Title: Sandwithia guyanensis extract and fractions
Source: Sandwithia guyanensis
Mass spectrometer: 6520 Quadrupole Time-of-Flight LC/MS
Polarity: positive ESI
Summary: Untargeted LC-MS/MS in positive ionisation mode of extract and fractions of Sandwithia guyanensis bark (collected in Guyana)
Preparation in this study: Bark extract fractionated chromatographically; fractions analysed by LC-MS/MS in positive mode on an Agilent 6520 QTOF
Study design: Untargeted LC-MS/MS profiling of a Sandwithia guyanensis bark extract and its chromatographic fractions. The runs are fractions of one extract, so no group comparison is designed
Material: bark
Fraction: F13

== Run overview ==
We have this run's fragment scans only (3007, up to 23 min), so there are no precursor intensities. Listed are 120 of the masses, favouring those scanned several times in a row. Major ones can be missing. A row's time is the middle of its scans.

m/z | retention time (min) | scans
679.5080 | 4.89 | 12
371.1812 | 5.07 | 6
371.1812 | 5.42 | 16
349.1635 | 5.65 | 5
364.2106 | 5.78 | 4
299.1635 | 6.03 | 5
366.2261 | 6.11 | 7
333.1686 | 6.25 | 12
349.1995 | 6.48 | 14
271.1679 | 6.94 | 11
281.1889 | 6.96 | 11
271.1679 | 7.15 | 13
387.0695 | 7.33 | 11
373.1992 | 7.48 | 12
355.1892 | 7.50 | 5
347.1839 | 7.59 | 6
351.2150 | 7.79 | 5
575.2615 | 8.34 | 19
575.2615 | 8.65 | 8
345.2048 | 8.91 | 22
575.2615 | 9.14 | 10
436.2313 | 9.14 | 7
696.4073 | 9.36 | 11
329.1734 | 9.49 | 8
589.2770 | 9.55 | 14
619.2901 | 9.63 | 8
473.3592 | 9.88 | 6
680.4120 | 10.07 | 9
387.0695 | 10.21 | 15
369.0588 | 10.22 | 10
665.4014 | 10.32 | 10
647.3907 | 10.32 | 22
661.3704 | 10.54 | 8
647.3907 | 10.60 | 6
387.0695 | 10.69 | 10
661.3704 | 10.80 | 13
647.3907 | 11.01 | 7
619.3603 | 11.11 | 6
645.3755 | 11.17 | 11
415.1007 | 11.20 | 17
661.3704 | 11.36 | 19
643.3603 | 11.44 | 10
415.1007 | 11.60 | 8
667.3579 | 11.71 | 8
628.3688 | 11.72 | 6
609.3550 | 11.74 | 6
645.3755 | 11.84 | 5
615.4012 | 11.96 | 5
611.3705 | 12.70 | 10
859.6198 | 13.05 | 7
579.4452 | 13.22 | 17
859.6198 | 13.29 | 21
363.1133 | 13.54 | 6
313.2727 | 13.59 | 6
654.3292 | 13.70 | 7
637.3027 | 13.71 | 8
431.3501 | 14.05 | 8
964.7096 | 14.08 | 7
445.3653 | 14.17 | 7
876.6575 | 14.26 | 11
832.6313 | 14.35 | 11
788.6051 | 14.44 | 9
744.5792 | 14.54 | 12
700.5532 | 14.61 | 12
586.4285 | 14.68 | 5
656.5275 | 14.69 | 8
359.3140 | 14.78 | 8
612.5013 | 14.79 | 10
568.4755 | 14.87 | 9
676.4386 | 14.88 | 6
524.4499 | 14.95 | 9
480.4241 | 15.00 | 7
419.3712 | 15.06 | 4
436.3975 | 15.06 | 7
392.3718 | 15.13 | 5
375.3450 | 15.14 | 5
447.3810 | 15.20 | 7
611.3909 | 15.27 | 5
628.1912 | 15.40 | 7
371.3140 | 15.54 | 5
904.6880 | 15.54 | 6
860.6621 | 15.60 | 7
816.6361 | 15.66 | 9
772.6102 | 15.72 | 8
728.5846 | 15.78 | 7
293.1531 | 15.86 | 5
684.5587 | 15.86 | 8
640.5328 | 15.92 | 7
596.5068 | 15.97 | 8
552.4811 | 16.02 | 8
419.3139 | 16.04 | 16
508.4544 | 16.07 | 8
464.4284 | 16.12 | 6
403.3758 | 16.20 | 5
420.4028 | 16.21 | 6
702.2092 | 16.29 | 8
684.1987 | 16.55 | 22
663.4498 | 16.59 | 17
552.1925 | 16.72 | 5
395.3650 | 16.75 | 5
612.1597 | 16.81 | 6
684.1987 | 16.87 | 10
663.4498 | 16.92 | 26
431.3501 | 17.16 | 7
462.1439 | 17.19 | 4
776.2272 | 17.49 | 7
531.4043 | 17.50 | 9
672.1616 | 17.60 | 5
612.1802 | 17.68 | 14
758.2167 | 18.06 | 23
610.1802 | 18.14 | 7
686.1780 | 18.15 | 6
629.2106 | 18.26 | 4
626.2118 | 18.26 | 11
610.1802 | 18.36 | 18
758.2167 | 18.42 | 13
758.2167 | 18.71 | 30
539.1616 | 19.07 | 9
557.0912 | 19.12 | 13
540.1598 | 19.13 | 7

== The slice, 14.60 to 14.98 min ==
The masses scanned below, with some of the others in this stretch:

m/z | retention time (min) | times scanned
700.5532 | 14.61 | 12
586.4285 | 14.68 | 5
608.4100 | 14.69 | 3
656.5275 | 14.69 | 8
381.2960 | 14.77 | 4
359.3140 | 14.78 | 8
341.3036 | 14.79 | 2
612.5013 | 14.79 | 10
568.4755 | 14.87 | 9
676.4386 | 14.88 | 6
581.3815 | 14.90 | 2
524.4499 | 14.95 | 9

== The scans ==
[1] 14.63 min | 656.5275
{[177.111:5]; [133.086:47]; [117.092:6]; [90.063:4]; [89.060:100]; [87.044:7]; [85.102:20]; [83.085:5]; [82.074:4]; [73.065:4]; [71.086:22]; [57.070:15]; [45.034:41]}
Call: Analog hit: Polidocanol | CCCCCCCCCCCCOCCOCCOCCOCCOCCOCCOCCOCCOCCO | [M+NH4]+ | delta +56.0626 | +C4H8. Likely C34H70O10, observed as [M+NH4]+. Likely change: C4H8 more (longer chain). The link is tentative.
Assigned peaks:
45.034 = C2H5O+
57.070 = C4H9+
71.086 = C5H11+
73.065 = C4H9O+
83.085 = C6H11+
85.102 = C6H13+
87.044 = C4H7O2+
117.092 = C6H13O2+

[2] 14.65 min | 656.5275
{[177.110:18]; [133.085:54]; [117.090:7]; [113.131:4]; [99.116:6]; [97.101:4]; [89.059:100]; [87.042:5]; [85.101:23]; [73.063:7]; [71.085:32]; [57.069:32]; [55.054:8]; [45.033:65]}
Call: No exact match. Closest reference: Polidocanol, CCCCCCCCCCCCOCCOCCOCCOCCOCCOCCOCCOCCOCCO ([M+NH4]+ 600.4681), shifted by +56.0626 (+C4H8). Ion C34H74NO10+, neutral C34H70O10. Likely change: C4H8 more (longer chain).
Assigned peaks:
45.033 = C2H5O+
55.054 = C4H7+
57.069 = C4H9+
71.085 = C5H11+
85.101 = C6H13+
97.101 = C7H13+
99.116 = C7H15+

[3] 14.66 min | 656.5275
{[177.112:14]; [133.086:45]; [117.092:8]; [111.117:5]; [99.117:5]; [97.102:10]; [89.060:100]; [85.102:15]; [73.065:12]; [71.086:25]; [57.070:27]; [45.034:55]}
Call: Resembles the [M+NH4]+ spectrum of Polidocanol (CCCCCCCCCCCCOCCOCCOCCOCCOCCOCCOCCOCCOCCO, m/z 600.4681); the precursor differs by +C4H8. Ion C34H74NO10+, neutral C34H70O10. Reads as C4H8 more (longer chain).
Assigned peaks:
45.034 = C2H5O+
57.070 = C4H9+
71.086 = C5H11+
73.065 = C4H9O+
85.102 = C6H13+
97.102 = C7H13+
99.117 = C7H15+
111.117 = C8H15+
117.092 = C6H13O2+

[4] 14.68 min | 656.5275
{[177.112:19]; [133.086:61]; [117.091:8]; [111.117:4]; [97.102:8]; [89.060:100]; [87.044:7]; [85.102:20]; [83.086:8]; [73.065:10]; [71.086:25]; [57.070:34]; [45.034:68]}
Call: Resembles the [M+NH4]+ spectrum of Polidocanol (CCCCCCCCCCCCOCCOCCOCCOCCOCCOCCOCCOCCOCCO, m/z 600.4681); the precursor differs by +C4H8. So [M+NH4]+ of C34H70O10. Suggests C4H8 more (longer chain).
Assigned peaks:
45.034 = C2H5O+
57.070 = C4H9+
71.086 = C5H11+
73.065 = C4H9O+
83.086 = C6H11+
85.102 = C6H13+
87.044 = C4H7O2+
97.102 = C7H13+
111.117 = C8H15+
117.091 = C6H13O2+

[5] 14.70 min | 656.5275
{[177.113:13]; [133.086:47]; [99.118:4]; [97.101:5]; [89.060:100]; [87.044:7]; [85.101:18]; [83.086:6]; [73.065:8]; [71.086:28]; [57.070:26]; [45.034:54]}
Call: Level 3: related to the [M+NH4]+ ion of Polidocanol, CCCCCCCCCCCCOCCOCCOCCOCCOCCOCCOCCOCCOCCO, with +C4H8 (+56.0626 Da). Formula C34H70O10, [M+NH4]+. Probably C4H8 more (longer chain); the site is not known.
Assigned peaks:
45.034 = C2H5O+
57.070 = C4H9+
71.086 = C5H11+
73.065 = C4H9O+
83.086 = C6H11+
85.101 = C6H13+
87.044 = C4H7O2+
97.101 = C7H13+
99.118 = C7H15+

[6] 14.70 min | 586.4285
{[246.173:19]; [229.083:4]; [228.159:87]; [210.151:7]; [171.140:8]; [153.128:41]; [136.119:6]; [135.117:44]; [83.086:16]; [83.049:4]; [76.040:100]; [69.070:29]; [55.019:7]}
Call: Ion formula probably C32H60NO8+. Estimated probability 0.51.
Assigned peaks:
55.019 = C3H3O+
69.070 = C5H9+
76.040 = C2H6NO2+
83.049 = C5H7O+
83.086 = C6H11+
135.117 = C10H15+
153.128 = C10H17O+
228.159 = C12H22NO3+

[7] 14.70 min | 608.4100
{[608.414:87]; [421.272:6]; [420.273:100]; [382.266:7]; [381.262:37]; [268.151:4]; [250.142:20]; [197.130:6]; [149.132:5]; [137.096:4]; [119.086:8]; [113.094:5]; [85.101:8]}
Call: Small ions: 119.086 C9H11+, 85.101 C6H13+.

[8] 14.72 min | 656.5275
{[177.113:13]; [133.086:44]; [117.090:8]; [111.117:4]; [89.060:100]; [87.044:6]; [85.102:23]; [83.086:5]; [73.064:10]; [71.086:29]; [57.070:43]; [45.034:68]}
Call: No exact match. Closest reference: Polidocanol, CCCCCCCCCCCCOCCOCCOCCOCCOCCOCCOCCOCCOCCO ([M+NH4]+ 600.4681), shifted by +56.0626 (+C4H8). Likely C34H70O10, observed as [M+NH4]+. Likely change: C4H8 more (longer chain).
Assigned peaks:
45.034 = C2H5O+
57.070 = C4H9+
71.086 = C5H11+
73.064 = C4H9O+
83.086 = C6H11+
85.102 = C6H13+
87.044 = C4H7O2+
111.117 = C8H15+
117.090 = C6H13O2+

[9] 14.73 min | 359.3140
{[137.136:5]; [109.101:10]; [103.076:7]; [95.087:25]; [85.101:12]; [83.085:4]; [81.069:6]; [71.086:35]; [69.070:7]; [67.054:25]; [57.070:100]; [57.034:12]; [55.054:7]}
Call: MG 18:0, C21H42O4, [M+H]+ (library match). Class: monoacylglycerol.
Assigned peaks:
55.054 = C4H7+
57.034 = C3H5O+
57.070 = C4H9+
67.054 = C5H7+
69.070 = C5H9+
71.086 = C5H11+
81.069 = C6H9+
83.085 = C6H11+
85.101 = C6H13+
109.101 = C8H13+

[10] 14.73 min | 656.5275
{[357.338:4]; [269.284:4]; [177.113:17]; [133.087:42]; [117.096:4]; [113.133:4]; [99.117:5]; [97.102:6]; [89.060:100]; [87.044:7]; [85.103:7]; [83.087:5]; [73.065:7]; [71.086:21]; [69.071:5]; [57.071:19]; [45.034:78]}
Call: C34H74NO10+; most likely C34H70O10 as [M+NH4]+. No structure assigned. Estimated probability 0.95. Likely class: Organooxygen compounds.
Assigned peaks:
45.034 = C2H5O+
57.071 = C4H9+
69.071 = C5H9+
71.086 = C5H11+
73.065 = C4H9O+
87.044 = C4H7O2+
97.102 = C7H13+
99.117 = C7H15+
113.133 = C8H17+
269.284 = C18H37O+
357.338 = C22H45O3+
Candidates for C34H70O10 [M+NH4]+, with the chance of each:
CCCCCCCCCCCCCCCCOCCOCCOCCOCCOCCOCCOCCOCCOCCO 0.46
something else 0.54

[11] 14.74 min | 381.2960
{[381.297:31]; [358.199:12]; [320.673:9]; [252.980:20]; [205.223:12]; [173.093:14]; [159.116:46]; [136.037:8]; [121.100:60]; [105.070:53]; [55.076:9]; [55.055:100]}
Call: Elutes with scan 9, and together they fit one molecule, C21H42O4, as [M+H]+ there and [M+Na]+ here. Likely the lipid MG 18:0 (C21H42O4, [M+Na]+). Another ion of the same compound would help confirm this. Estimated probability 0.89.
Assigned peaks:
55.055 = C4H7+
105.070 = C8H9+
159.116 = C12H15+
381.297 = C21H42NaO4+ (precursor)

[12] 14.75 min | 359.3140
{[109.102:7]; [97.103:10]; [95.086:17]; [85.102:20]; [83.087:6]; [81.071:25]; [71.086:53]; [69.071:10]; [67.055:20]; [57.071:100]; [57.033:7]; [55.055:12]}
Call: [M+H]+ of MG 18:0, C21H42O4; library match, given at the level the spectrum supports. Belongs to monoacylglycerol.
Assigned peaks:
55.055 = C4H7+
57.033 = C3H5O+
57.071 = C4H9+
69.071 = C5H9+
71.086 = C5H11+
81.071 = C6H9+
85.102 = C6H13+
95.086 = C7H11+
109.102 = C8H13+

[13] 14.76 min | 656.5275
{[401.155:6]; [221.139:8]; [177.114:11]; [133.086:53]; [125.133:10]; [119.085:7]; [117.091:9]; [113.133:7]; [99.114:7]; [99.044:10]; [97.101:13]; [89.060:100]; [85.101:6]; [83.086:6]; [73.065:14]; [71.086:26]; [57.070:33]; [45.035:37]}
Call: C34H74NO10+; most likely C34H70O10 as [M+NH4]+. No structure assigned. Estimated probability 0.93. Likely class: Organooxygen compounds.
Assigned peaks:
57.070 = C4H9+
71.086 = C5H11+
73.065 = C4H9O+
83.086 = C6H11+
85.101 = C6H13+
97.101 = C7H13+
99.044 = C5H7O2+
113.133 = C8H17+
117.091 = C6H13O2+
119.085 = C9H11+
125.133 = C9H17+
Candidates for C34H70O10 [M+NH4]+, with the chance of each:
CCCCCCCCCCCCCCCCOCCOCCOCCOCCOCCOCCOCCOCCOCCO 0.46
something else 0.54

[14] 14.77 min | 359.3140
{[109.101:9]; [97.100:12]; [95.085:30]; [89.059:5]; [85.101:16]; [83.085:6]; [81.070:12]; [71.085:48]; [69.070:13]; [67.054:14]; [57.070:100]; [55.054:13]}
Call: C21H42O4, seen as [M+H]+: MG 18:0. Compound class: monoacylglycerol.
Assigned peaks:
55.054 = C4H7+
57.070 = C4H9+
67.054 = C5H7+
69.070 = C5H9+
71.085 = C5H11+
81.070 = C6H9+
83.085 = C6H11+
85.101 = C6H13+
95.085 = C7H11+
109.101 = C8H13+

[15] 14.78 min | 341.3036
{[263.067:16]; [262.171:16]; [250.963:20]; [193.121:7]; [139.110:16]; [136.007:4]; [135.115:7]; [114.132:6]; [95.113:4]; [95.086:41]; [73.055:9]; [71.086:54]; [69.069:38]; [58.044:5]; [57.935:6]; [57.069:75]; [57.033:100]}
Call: The ion is C21H41O3+. This scan alone may not settle the call. Estimated probability 0.97.
Assigned peaks:
57.033 = C3H5O+
57.069 = C4H9+
71.086 = C5H11+
95.086 = C7H11+

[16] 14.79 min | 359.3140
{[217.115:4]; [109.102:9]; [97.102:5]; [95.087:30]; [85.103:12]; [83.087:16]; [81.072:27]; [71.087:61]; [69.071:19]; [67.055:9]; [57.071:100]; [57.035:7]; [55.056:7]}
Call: The ion is C21H43O4+. This scan alone may not settle the call.

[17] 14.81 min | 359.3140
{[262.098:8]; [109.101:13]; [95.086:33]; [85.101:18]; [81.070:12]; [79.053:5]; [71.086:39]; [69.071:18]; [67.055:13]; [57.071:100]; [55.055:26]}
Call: C21H42O4, seen as [M+H]+: MG 18:0. The spectrum gives chain length, not branching or attachment site. (monoacylglycerol).
Assigned peaks:
55.055 = C4H7+
57.071 = C4H9+
69.071 = C5H9+
71.086 = C5H11+
81.070 = C6H9+
85.101 = C6H13+
95.086 = C7H11+
109.101 = C8H13+

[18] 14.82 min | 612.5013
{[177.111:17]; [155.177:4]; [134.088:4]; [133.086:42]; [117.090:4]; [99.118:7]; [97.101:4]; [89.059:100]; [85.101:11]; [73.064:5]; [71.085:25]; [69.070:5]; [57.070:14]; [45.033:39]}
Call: Tentatively CCCCCCCCCCCCCCCCOCCOCCOCCOCCOCCOCCOCCOCCO or a related isomer (C32H66O9, [M+NH4]+). Estimated probability 0.67. Likely class: Organooxygen compounds.
Assigned peaks:
45.033 = C2H5O+
57.070 = C4H9+
69.070 = C5H9+
71.085 = C5H11+
73.064 = C4H9O+
85.101 = C6H13+
97.101 = C7H13+
99.118 = C7H15+
117.090 = C6H13O2+

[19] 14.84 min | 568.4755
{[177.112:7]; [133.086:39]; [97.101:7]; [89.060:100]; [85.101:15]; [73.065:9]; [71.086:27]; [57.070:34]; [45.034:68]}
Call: Tentatively CCCCCCCCCCCCCCCCOCCOCCOCCOCCOCCOCCOCCO or a related isomer (C30H62O8, [M+NH4]+). Estimated probability 0.55. Likely class: Organooxygen compounds.
Assigned peaks:
45.034 = C2H5O+
57.070 = C4H9+
71.086 = C5H11+
73.065 = C4H9O+
85.101 = C6H13+
97.101 = C7H13+

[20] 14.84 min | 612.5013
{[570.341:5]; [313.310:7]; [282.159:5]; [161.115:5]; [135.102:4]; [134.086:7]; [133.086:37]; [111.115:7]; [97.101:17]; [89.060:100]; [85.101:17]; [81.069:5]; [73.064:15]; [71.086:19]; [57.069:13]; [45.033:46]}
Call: Tentatively CCCCCCCCCCCCCCCCOCCOCCOCCOCCOCCOCCOCCOCCO or a related isomer (C32H66O9, [M+NH4]+). Estimated probability 0.65. Likely class: Organooxygen compounds.
Assigned peaks:
45.033 = C2H5O+
57.069 = C4H9+
71.086 = C5H11+
73.064 = C4H9O+
81.069 = C6H9+
85.101 = C6H13+
97.101 = C7H13+
135.102 = C6H15O3+
313.310 = C20H41O2+

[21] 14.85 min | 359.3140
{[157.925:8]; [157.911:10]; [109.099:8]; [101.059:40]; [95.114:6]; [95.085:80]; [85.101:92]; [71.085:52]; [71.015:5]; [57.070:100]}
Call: Lipid MG 18:0 (C21H42O4, [M+H]+); chains and positions are not fixed. Estimated probability 0.92.
Assigned peaks:
57.070 = C4H9+
71.085 = C5H11+
85.101 = C6H13+
95.085 = C7H11+
101.059 = C5H9O2+

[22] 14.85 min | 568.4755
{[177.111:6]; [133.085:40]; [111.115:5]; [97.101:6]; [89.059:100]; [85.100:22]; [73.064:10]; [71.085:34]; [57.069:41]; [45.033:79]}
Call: Ion formula probably C30H66NO8+. This scan alone may not settle the call. Estimated probability 0.72.
Assigned peaks:
45.033 = C2H5O+
57.069 = C4H9+
71.085 = C5H11+
73.064 = C4H9O+
97.101 = C7H13+
Candidates for C30H62O8 [M+NH4]+, with the chance of each:
CCCCCCCCCCCCCCCCOCCOCCOCCOCCOCCOCCOCCO 0.24
CCCCCCCCOCCOCCOCCOCCOCCOCCOCCOCCCCCCCC 0.03
something else 0.73

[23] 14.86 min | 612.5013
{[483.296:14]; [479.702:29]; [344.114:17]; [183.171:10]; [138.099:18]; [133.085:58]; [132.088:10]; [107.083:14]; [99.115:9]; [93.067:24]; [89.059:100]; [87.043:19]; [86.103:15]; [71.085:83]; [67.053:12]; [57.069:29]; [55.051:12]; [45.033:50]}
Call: C32H70NO9+; most likely C32H66O9 as [M+NH4]+. No structure assigned.

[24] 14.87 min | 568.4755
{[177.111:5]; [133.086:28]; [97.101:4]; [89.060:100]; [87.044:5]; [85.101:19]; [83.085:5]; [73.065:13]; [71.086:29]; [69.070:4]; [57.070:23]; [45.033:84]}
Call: Tentatively CCCCCCCCCCCCCCCCOCCOCCOCCOCCOCCOCCOCCO or a related isomer (C30H62O8, [M+NH4]+). Estimated probability 0.55. Likely class: Organooxygen compounds.
Assigned peaks:
45.033 = C2H5O+
57.070 = C4H9+
69.070 = C5H9+
71.086 = C5H11+
73.065 = C4H9O+
83.085 = C6H11+
85.101 = C6H13+
87.044 = C4H7O2+
97.101 = C7H13+

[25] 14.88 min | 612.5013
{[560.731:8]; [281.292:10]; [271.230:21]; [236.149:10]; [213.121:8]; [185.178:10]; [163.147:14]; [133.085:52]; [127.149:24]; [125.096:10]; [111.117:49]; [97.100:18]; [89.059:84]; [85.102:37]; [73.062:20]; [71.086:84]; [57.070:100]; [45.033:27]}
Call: Ion formula probably C32H70NO9+. Estimated probability 0.74. Likely class: Organooxygen compounds.
Assigned peaks:
45.033 = C2H5O+
57.070 = C4H9+
71.086 = C5H11+
85.102 = C6H13+
111.117 = C8H15+
125.096 = C8H13O+
127.149 = C9H19+
236.149 = C10H22NO5+
271.230 = C19H29N+•

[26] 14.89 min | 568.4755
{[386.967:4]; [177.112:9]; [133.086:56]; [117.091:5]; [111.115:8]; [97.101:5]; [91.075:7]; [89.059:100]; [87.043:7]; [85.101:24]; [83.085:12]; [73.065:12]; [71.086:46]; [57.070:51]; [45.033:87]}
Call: Tentatively CCCCCCCCCCCCCCCCOCCOCCOCCOCCOCCOCCOCCO or a related isomer (C30H62O8, [M+NH4]+). Estimated probability 0.55. Likely class: Organooxygen compounds.
Assigned peaks:
45.033 = C2H5O+
57.070 = C4H9+
71.086 = C5H11+
73.065 = C4H9O+
83.085 = C6H11+
85.101 = C6H13+
91.075 = C4H11O2+
97.101 = C7H13+
117.091 = C6H13O2+

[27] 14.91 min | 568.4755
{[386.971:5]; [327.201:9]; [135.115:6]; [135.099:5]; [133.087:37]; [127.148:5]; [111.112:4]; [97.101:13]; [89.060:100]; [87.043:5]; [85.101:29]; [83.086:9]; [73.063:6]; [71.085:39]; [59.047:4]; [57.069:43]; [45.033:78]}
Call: Tentatively CCCCCCCCCCCCCCCCOCCOCCOCCOCCOCCOCCOCCO or a related isomer (C30H62O8, [M+NH4]+). Estimated probability 0.54. Likely class: Organooxygen compounds.
Assigned peaks:
45.033 = C2H5O+
57.069 = C4H9+
71.085 = C5H11+
83.086 = C6H11+
85.101 = C6H13+
87.043 = C4H7O2+
97.101 = C7H13+
127.148 = C9H19+
327.201 = C14H31O8+

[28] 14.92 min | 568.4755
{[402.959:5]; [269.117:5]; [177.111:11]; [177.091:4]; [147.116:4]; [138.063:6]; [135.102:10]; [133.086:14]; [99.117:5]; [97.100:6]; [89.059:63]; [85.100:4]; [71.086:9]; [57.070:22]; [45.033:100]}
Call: Tentatively CCCCCCCCCCCCCCCCOCCOCCOCCOCCOCCOCCOCCO or a related isomer (C30H62O8, [M+NH4]+). Estimated probability 0.52. Likely class: Organooxygen compounds.
Assigned peaks:
45.033 = C2H5O+
57.070 = C4H9+
71.086 = C5H11+
99.117 = C7H15+
135.102 = C6H15O3+
147.116 = C11H15+
177.091 = C11H13O2+

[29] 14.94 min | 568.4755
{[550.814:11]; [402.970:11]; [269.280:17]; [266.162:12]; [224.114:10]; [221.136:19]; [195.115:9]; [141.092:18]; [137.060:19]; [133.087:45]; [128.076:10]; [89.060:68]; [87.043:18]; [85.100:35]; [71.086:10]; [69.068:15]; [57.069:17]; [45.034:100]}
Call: C30H66NO8+; most likely C30H62O8 as [M+NH4]+. No structure assigned. Estimated probability 0.74. Likely class: Organooxygen compounds.
Assigned peaks:
45.034 = C2H5O+
71.086 = C5H11+
137.060 = C8H9O2+
224.114 = C8H18NO6+
Candidates for C30H62O8 [M+NH4]+, with the chance of each:
CCCCCCCCCCCCCCCCOCCOCCOCCOCCOCCOCCOCCO 0.38
CCCCCCCCOCCOCCOCCOCCOCCOCCOCCOCCCCCCCC 0.04
something else 0.58

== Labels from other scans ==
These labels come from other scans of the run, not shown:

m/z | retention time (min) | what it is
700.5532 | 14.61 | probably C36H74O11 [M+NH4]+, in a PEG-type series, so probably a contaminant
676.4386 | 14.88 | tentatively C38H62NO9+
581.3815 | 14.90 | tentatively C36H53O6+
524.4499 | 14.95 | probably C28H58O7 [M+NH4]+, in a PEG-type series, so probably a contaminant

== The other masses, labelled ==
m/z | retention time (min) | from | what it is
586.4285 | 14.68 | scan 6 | tentatively C32H60NO8+
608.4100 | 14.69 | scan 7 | not assigned
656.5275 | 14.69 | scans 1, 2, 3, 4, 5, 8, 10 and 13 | probably C34H70O10 [M+NH4]+, in a PEG-type series, so probably a contaminant
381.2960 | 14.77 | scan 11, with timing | probably [M+Na]+ of the molecule that gives 359.3140 (putatively MG 18:0)
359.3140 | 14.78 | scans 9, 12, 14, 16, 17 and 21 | putatively MG 18:0, C21H42O4 [M+H]+
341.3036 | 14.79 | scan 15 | probably C21H41O3+
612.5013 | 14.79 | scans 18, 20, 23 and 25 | tentatively CCCCCCCCCCCCCCCCOCCOCCOCCOCCOCCOCCOCCOCCO or an isomer, C32H66O9 [M+NH4]+, usually a lab contaminant
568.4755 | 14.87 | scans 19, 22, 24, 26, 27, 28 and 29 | tentatively CCCCCCCCCCCCCCCCOCCOCCOCCOCCOCCOCCOCCO or an isomer, C30H62O8 [M+NH4]+, usually a lab contaminant

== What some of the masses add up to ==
- At 14.78 min, 2 masses probably come from one molecule, putatively MG 18:0 (C21H42O4): 359.3140 [M+H]+ and 381.2960 [M+Na]+.